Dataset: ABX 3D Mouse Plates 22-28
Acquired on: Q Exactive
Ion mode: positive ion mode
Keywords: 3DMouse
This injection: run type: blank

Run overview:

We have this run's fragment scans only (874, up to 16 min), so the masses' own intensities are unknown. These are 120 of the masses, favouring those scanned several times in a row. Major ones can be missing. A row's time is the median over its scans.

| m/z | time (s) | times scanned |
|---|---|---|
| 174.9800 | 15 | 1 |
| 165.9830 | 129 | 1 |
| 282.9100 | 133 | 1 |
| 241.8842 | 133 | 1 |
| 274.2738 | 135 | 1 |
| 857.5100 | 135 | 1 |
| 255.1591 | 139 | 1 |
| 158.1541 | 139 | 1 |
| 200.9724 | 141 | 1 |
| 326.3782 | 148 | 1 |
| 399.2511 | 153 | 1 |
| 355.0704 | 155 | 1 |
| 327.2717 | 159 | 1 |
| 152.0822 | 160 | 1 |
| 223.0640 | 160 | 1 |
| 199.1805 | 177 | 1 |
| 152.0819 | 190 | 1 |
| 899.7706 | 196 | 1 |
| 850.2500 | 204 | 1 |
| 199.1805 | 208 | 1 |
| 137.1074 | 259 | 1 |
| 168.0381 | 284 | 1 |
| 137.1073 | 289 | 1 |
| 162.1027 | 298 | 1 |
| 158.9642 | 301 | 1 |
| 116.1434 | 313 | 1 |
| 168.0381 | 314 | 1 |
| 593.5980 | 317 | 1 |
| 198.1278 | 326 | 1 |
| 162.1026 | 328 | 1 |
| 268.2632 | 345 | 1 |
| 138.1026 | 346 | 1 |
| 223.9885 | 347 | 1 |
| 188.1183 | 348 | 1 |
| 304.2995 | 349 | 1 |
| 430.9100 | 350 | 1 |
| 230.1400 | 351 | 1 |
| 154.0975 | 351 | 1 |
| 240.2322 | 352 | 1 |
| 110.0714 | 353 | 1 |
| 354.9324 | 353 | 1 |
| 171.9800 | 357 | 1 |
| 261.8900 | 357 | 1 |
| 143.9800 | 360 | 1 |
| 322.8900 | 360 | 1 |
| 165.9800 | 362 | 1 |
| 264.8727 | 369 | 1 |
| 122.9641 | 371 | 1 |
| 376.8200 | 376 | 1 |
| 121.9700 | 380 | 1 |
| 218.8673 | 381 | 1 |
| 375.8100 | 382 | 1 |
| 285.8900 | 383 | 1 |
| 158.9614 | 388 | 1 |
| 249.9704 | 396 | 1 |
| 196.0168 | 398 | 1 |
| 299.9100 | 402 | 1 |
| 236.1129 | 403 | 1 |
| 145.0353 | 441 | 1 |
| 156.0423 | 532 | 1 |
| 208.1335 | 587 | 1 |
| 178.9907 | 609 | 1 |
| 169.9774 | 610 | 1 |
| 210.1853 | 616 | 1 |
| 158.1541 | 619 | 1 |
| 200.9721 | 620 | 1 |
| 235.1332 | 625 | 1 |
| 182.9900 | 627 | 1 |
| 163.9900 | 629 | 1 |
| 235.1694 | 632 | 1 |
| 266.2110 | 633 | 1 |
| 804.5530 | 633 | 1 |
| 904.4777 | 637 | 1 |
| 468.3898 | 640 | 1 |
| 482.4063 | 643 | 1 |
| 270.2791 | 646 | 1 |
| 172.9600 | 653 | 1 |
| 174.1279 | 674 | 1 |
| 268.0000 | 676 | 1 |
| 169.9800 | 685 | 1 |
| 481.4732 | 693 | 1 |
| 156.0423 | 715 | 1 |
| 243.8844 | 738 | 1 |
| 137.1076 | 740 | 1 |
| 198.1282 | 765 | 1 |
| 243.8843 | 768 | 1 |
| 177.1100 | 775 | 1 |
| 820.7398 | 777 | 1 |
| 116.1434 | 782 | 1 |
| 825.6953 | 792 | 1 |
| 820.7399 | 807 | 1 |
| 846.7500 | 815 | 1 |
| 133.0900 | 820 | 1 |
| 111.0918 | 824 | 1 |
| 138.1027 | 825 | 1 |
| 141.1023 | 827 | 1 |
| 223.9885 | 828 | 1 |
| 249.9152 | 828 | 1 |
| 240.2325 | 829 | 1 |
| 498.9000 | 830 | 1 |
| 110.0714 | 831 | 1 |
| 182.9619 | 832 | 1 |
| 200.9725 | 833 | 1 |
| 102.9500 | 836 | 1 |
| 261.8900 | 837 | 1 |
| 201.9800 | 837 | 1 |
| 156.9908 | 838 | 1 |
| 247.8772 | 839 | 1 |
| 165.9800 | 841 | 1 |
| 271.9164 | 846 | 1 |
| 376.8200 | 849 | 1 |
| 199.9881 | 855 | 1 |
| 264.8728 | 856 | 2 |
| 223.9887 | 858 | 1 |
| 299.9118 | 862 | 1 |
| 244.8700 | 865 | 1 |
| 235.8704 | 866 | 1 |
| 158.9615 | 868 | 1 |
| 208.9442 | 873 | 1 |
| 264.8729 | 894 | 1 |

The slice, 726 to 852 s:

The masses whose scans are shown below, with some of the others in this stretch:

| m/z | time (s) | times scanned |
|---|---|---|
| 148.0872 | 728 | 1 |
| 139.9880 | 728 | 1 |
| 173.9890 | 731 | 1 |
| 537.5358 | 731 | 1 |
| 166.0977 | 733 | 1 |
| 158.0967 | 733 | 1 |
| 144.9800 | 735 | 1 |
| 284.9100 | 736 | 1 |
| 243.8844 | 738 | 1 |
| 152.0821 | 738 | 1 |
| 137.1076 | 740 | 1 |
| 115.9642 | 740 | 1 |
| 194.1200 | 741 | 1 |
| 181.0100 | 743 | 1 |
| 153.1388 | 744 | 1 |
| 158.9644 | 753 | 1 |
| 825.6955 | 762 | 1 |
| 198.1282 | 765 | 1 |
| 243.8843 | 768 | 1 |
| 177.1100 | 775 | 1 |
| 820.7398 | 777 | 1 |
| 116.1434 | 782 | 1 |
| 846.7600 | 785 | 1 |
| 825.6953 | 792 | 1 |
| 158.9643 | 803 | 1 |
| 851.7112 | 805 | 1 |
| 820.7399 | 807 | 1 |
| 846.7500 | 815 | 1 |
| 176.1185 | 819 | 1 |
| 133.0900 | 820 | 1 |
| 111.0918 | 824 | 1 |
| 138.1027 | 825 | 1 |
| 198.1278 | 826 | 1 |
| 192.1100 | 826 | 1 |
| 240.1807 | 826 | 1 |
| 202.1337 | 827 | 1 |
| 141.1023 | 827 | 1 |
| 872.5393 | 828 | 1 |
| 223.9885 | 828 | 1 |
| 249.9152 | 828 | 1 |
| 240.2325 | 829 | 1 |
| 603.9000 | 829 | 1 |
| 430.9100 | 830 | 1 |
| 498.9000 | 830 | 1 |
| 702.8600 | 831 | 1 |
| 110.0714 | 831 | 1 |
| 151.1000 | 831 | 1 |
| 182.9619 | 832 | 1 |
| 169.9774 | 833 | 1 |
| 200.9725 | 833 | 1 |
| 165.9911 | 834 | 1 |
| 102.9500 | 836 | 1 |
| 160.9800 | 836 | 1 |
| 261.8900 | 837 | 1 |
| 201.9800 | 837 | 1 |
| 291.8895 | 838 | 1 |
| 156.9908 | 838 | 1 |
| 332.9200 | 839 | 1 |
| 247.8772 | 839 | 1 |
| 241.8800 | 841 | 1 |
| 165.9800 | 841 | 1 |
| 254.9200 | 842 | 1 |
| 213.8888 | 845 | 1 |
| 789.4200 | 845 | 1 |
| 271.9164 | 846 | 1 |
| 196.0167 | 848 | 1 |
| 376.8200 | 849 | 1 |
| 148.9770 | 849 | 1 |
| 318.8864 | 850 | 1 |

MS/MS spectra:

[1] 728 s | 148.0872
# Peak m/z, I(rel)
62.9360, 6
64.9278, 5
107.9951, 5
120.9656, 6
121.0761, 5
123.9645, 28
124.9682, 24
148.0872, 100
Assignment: Likely inorganic or metal-containing ion. A better scan would help confirm this. (p = 0.71)

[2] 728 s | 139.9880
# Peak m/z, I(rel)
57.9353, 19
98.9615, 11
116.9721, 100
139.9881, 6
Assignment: Likely inorganic or metal-containing ion. (p = 0.80)

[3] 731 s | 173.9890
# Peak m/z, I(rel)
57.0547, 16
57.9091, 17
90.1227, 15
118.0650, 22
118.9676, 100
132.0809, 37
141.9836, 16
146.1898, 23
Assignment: No confident match or formula.

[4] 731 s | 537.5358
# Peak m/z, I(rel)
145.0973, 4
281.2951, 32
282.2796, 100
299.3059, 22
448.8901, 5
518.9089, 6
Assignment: Tentatively N-[2-(hexadecanoylamino)ethyl]hexadecanamide, CCCCCCCCCCCCCCCC(=O)NCCNC(=O)CCCCCCCCCCCCCCC or a related isomer (C34H68N2O2, [M+H]+). (p = 0.51).
Assigned peaks: 299.3059 C18H39N2O+; 282.2796 C18H36NO+; 281.2951 C18H37N2+; 145.0973 C6H13N2O2+
Possible structures for C34H68N2O2 [M+H]+ (probability): N-[2-(hexadecanoylamino)ethyl]hexadecanamide, CCCCCCCCCCCCCCCC(=O)NCCNC(=O)CCCCCCCCCCCCCCC 46%; 2-hexyl-N-[2-(2-hexyldecanoylamino)ethyl]decanamide, CCCCCCCCC(CCCCCC)C(=O)NCCNC(=O)C(CCCCCC)CCCCCCCC 4%; other 50%

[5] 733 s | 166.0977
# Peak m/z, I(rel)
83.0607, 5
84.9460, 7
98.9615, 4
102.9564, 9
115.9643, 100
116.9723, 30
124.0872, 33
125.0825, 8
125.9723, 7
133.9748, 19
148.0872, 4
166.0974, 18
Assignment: Ion formula probably C8H12N3O+. A better scan would help confirm this. Much of the strong signal is not assigned to this ion.

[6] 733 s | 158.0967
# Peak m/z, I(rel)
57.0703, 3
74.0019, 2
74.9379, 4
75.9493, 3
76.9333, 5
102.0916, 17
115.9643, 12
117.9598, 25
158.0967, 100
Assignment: Likely inorganic or metal-containing ion. A better scan would help confirm this. (p = 0.75)

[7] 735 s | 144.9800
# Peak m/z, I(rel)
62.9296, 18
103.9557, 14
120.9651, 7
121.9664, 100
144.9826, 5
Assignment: Likely inorganic or metal-containing ion. (p = 0.80)

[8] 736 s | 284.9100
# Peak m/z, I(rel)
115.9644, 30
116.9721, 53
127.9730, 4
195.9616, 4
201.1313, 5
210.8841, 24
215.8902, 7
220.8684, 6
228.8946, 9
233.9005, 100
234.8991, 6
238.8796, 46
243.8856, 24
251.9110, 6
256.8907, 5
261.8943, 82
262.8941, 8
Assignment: Likely inorganic or metal-containing ion. (p = 0.80)

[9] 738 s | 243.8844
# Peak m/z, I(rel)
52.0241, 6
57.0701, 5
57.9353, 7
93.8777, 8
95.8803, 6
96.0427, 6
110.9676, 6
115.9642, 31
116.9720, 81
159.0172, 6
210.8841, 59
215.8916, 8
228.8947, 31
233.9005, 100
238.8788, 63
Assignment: Likely inorganic or metal-containing ion. (p = 0.80)

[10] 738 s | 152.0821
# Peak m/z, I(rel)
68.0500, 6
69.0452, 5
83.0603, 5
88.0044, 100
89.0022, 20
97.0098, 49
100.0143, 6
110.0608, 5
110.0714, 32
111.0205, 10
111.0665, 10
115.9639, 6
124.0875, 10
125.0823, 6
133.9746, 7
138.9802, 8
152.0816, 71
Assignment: Ion formula probably C7H10N3O+.

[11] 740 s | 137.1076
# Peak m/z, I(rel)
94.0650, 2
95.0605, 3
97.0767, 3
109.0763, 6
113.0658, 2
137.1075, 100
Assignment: C8H13N2+; most likely C8H12N2 as [M+H]+. No structure assigned. (p = 0.89).
Assigned peaks: 137.1075 C8H13N2+ precursor; 109.0763 C6H9N2+; 97.0767 C5H9N2+; 95.0605 C5H7N2+; 94.0650 C6H8N+
Possible structures (probability): 2-Methyl-3-propylpyrazine, CCCc1nccnc1C as [M+H]+ 5%; Milameline, CON=CC1=CCCN(C)C1 as [M+H-H2O]+ 4%; 2-Methyl-5-propylpyrazine, CCCc1cnc(C)cn1 as [M+H]+ 3%; other 88%

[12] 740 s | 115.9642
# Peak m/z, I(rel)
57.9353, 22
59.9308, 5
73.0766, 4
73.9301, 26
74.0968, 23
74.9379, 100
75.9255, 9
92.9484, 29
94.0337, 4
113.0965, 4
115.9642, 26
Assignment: Likely inorganic or metal-containing ion. (p = 0.80)

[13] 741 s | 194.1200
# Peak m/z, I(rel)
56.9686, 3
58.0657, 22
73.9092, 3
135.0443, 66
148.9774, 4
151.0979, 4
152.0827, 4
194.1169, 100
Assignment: C11H16NO2+; most likely C11H15NO2 as [M+H]+. No structure assigned. (p = 0.86).
Assigned peaks: 194.1169 C11H16NO2+ precursor; 135.0443 C8H7O2+; 58.0657 C3H8N+
Possible structures for C11H15NO2 [M+H]+ (probability): Butyl 4-aminobenzoate, CCCCOC(=O)c1ccc(N)cc1 24%; pentyl pyridine-4-carboxylate, CCCCCOC(=O)c1ccncc1 4%; other 72%

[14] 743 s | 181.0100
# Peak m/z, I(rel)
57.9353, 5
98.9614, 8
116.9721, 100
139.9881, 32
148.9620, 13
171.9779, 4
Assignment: Likely inorganic or metal-containing ion. (p = 0.80)

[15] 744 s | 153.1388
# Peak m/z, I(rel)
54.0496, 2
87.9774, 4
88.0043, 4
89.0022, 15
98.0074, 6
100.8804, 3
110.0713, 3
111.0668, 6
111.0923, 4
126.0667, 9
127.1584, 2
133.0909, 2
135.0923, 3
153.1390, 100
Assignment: Ion formula probably C9H17N2+. A better scan would help confirm this.

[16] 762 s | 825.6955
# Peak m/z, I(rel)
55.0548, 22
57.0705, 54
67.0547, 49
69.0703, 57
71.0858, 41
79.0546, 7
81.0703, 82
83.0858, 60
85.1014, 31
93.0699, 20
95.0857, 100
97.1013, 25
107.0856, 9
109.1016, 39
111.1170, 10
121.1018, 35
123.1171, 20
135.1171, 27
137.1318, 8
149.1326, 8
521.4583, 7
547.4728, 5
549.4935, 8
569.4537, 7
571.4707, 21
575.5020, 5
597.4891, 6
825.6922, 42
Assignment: Ion formula probably C51H94NaO6+.
Assigned peaks: 825.6922 C51H94NaO6+ precursor; 569.4537 C35H62NaO4+; 521.4583 C33H61O4+; 149.1326 C11H17+; 137.1318 C10H17+; 135.1171 C10H15+; 123.1171 C9H15+; 121.1018 C9H13+; 111.1170 C8H15+; 109.1016 C8H13+; 107.0856 C8H11+; 97.1013 C7H13+; 95.0857 C7H11+; 93.0699 C7H9+; 85.1014 C6H13+; 83.0858 C6H11+; 81.0703 C6H9+; 79.0546 C6H7+; 71.0858 C5H11+; 69.0703 C5H9+; 67.0547 C5H7+; 57.0705 C4H9+; 55.0548 C4H7+

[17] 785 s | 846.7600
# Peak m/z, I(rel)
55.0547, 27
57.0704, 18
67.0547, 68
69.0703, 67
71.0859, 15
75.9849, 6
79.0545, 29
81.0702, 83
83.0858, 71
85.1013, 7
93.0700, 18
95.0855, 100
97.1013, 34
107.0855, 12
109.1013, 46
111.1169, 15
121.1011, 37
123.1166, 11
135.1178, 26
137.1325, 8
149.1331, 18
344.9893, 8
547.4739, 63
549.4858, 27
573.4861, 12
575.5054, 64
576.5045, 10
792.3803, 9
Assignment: C53H100NO6+; most likely C53H96O6 as [M+NH4]+. No structure assigned. (p = 0.95). Class: Glycerolipids.
Assigned peaks: 575.5054 C37H67O4+; 573.4861 C37H65O4+; 549.4858 C35H65O4+; 547.4739 C35H63O4+; 149.1331 C11H17+; 137.1325 C10H17+; 135.1178 C10H15+; 123.1166 C9H15+; 121.1011 C9H13+; 111.1169 C8H15+; 109.1013 C8H13+; 107.0855 C8H11+; 97.1013 C7H13+; 95.0855 C7H11+; 93.0700 C7H9+; 85.1013 C6H13+; 83.0858 C6H11+; 81.0702 C6H9+; 79.0545 C6H7+; 71.0859 C5H11+; 69.0703 C5H9+; 67.0547 C5H7+; 57.0704 C4H9+; 55.0547 C4H7+

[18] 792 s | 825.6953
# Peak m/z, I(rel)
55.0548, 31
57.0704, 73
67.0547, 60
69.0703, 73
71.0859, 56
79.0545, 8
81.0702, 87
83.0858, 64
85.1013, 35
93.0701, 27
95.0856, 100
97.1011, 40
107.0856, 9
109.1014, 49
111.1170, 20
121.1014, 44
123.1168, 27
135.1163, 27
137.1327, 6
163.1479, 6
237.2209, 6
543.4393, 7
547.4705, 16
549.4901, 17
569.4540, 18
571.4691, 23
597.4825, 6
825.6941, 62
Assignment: Ion formula probably C51H94NaO6+. (p = 0.74).
Assigned peaks: 825.6941 C51H94NaO6+ precursor; 597.4825 C37H66NaO4+; 569.4540 C35H62NaO4+; 549.4901 C35H65O4+; 237.2209 C16H29O+; 163.1479 C12H19+; 137.1327 C10H17+; 135.1163 C10H15+; 123.1168 C9H15+; 121.1014 C9H13+; 111.1170 C8H15+; 109.1014 C8H13+; 107.0856 C8H11+; 97.1011 C7H13+; 95.0856 C7H11+; 93.0701 C7H9+; 85.1013 C6H13+; 83.0858 C6H11+; 81.0702 C6H9+; 79.0545 C6H7+; 71.0859 C5H11+; 69.0703 C5H9+; 67.0547 C5H7+; 57.0704 C4H9+; 55.0548 C4H7+

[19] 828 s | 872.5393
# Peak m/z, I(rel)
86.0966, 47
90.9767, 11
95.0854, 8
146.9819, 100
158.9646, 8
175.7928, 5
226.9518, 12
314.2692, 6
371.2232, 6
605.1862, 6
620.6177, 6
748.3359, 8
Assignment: Unknown.

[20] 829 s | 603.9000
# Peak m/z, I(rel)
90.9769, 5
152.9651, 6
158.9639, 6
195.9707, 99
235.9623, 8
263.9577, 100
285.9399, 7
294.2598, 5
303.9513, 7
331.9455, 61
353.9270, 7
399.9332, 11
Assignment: Likely inorganic or metal-containing ion. (p = 0.80)

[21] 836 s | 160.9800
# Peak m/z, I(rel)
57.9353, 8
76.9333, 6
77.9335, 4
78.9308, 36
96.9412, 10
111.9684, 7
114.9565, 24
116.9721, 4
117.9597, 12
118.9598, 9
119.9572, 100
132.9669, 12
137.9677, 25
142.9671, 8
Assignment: Likely inorganic or metal-containing ion. (p = 0.80)

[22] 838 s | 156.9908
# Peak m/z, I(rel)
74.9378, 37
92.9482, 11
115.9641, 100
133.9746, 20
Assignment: Likely inorganic or metal-containing ion. (p = 0.80)

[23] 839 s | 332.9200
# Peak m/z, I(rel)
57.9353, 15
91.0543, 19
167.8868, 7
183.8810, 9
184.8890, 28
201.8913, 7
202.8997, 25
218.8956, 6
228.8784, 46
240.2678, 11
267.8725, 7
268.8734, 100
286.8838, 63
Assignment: Likely inorganic or metal-containing ion. (p = 0.80)

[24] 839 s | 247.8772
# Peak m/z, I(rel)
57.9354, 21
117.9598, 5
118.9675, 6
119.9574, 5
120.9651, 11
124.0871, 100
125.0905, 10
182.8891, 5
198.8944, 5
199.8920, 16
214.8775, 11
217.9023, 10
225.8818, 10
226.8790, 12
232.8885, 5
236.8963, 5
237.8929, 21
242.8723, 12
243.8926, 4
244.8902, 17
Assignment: Likely inorganic or metal-containing ion. (p = 0.80)

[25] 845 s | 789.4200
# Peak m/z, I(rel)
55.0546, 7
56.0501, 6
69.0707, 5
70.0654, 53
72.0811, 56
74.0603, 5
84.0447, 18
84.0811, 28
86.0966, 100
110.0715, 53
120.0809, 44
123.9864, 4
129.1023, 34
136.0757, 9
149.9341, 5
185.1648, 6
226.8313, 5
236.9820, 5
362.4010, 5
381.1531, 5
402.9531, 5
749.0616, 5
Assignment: No confident match or formula.

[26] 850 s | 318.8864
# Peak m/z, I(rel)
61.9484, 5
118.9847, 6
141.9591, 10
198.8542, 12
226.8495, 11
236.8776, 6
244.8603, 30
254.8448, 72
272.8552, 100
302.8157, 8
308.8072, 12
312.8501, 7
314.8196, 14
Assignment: Likely inorganic or metal-containing ion. (p = 0.80)

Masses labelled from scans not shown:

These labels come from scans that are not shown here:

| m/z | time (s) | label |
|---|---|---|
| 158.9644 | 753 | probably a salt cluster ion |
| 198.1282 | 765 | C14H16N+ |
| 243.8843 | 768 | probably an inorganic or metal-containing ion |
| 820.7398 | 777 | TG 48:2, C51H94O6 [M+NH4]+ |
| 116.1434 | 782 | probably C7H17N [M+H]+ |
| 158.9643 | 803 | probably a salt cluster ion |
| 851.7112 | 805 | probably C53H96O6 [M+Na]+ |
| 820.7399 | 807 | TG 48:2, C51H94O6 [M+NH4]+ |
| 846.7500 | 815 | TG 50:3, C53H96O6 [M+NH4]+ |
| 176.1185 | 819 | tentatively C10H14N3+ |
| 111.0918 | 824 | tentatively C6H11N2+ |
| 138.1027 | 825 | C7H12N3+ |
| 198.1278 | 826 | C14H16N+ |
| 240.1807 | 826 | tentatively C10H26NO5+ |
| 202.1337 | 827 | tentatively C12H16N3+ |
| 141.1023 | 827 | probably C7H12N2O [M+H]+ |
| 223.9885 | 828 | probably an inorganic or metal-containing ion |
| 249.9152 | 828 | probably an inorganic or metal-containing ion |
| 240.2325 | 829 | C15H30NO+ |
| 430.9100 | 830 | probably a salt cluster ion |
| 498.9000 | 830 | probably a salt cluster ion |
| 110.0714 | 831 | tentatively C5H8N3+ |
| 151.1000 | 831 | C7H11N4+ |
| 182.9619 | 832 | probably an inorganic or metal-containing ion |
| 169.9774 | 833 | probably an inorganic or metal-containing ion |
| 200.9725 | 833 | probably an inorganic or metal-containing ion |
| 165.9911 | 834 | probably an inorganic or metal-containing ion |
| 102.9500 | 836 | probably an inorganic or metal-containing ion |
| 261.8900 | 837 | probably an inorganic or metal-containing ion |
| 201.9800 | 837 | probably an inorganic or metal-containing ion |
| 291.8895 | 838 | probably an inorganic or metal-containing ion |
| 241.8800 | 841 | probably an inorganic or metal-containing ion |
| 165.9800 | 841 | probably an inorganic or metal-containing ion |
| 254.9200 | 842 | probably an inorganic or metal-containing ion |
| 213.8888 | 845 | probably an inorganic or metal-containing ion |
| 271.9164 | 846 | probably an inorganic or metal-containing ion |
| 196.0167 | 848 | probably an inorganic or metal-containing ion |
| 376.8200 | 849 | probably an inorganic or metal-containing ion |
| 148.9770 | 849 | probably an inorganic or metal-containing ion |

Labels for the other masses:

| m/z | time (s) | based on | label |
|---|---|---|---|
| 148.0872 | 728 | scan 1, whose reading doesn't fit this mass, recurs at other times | unknown (perhaps background, or a peak's tail) |
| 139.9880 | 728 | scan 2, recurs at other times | probably an inorganic or metal-containing ion (perhaps background, or a peak's tail) |
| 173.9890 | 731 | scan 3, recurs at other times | unknown (perhaps background, or a peak's tail) |
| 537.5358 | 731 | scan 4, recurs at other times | tentatively N-[2-(hexadecanoylamino)ethyl]hexadecanamide or an isomer, C34H68N2O2 [M+H]+, usually a lab contaminant (perhaps background, or a peak's tail) |
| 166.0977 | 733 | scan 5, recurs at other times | tentatively C8H12N3O+ (the spectrum may be mixed) (perhaps background, or a peak's tail) |
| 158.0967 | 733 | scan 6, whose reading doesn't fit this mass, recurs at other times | unknown (perhaps background, or a peak's tail) |
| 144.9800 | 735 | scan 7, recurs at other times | probably an inorganic or metal-containing ion (perhaps background, or a peak's tail) |
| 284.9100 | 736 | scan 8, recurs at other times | probably an inorganic or metal-containing ion (perhaps background, or a peak's tail) |
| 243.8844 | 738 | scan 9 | probably an inorganic or metal-containing ion |
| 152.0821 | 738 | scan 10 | tentatively C7H10N3O+ |
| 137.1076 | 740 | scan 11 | probably C8H12N2 [M+H]+ |
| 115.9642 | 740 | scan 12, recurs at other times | probably an inorganic or metal-containing ion (perhaps background, or a peak's tail) |
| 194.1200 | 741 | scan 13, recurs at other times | probably C11H15NO2 [M+H]+ (perhaps background, or a peak's tail) |
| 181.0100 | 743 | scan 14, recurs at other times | probably an inorganic or metal-containing ion (perhaps background, or a peak's tail) |
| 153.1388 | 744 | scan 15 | tentatively C9H17N2+ |
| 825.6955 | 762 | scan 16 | tentatively C51H94NaO6+ |
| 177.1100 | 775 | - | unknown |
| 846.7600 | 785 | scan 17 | probably C53H96O6 [M+NH4]+ |
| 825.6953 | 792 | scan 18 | tentatively C51H94NaO6+ |
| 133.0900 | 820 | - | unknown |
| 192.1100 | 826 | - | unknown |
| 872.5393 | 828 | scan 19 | unknown |
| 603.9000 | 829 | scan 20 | probably an inorganic or metal-containing ion |
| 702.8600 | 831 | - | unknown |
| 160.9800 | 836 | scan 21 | probably an inorganic or metal-containing ion |
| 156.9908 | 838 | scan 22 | probably an inorganic or metal-containing ion |
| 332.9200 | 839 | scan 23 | probably an inorganic or metal-containing ion |
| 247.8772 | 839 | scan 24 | probably an inorganic or metal-containing ion |
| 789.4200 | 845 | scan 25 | unknown |
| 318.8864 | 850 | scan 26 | probably an inorganic or metal-containing ion |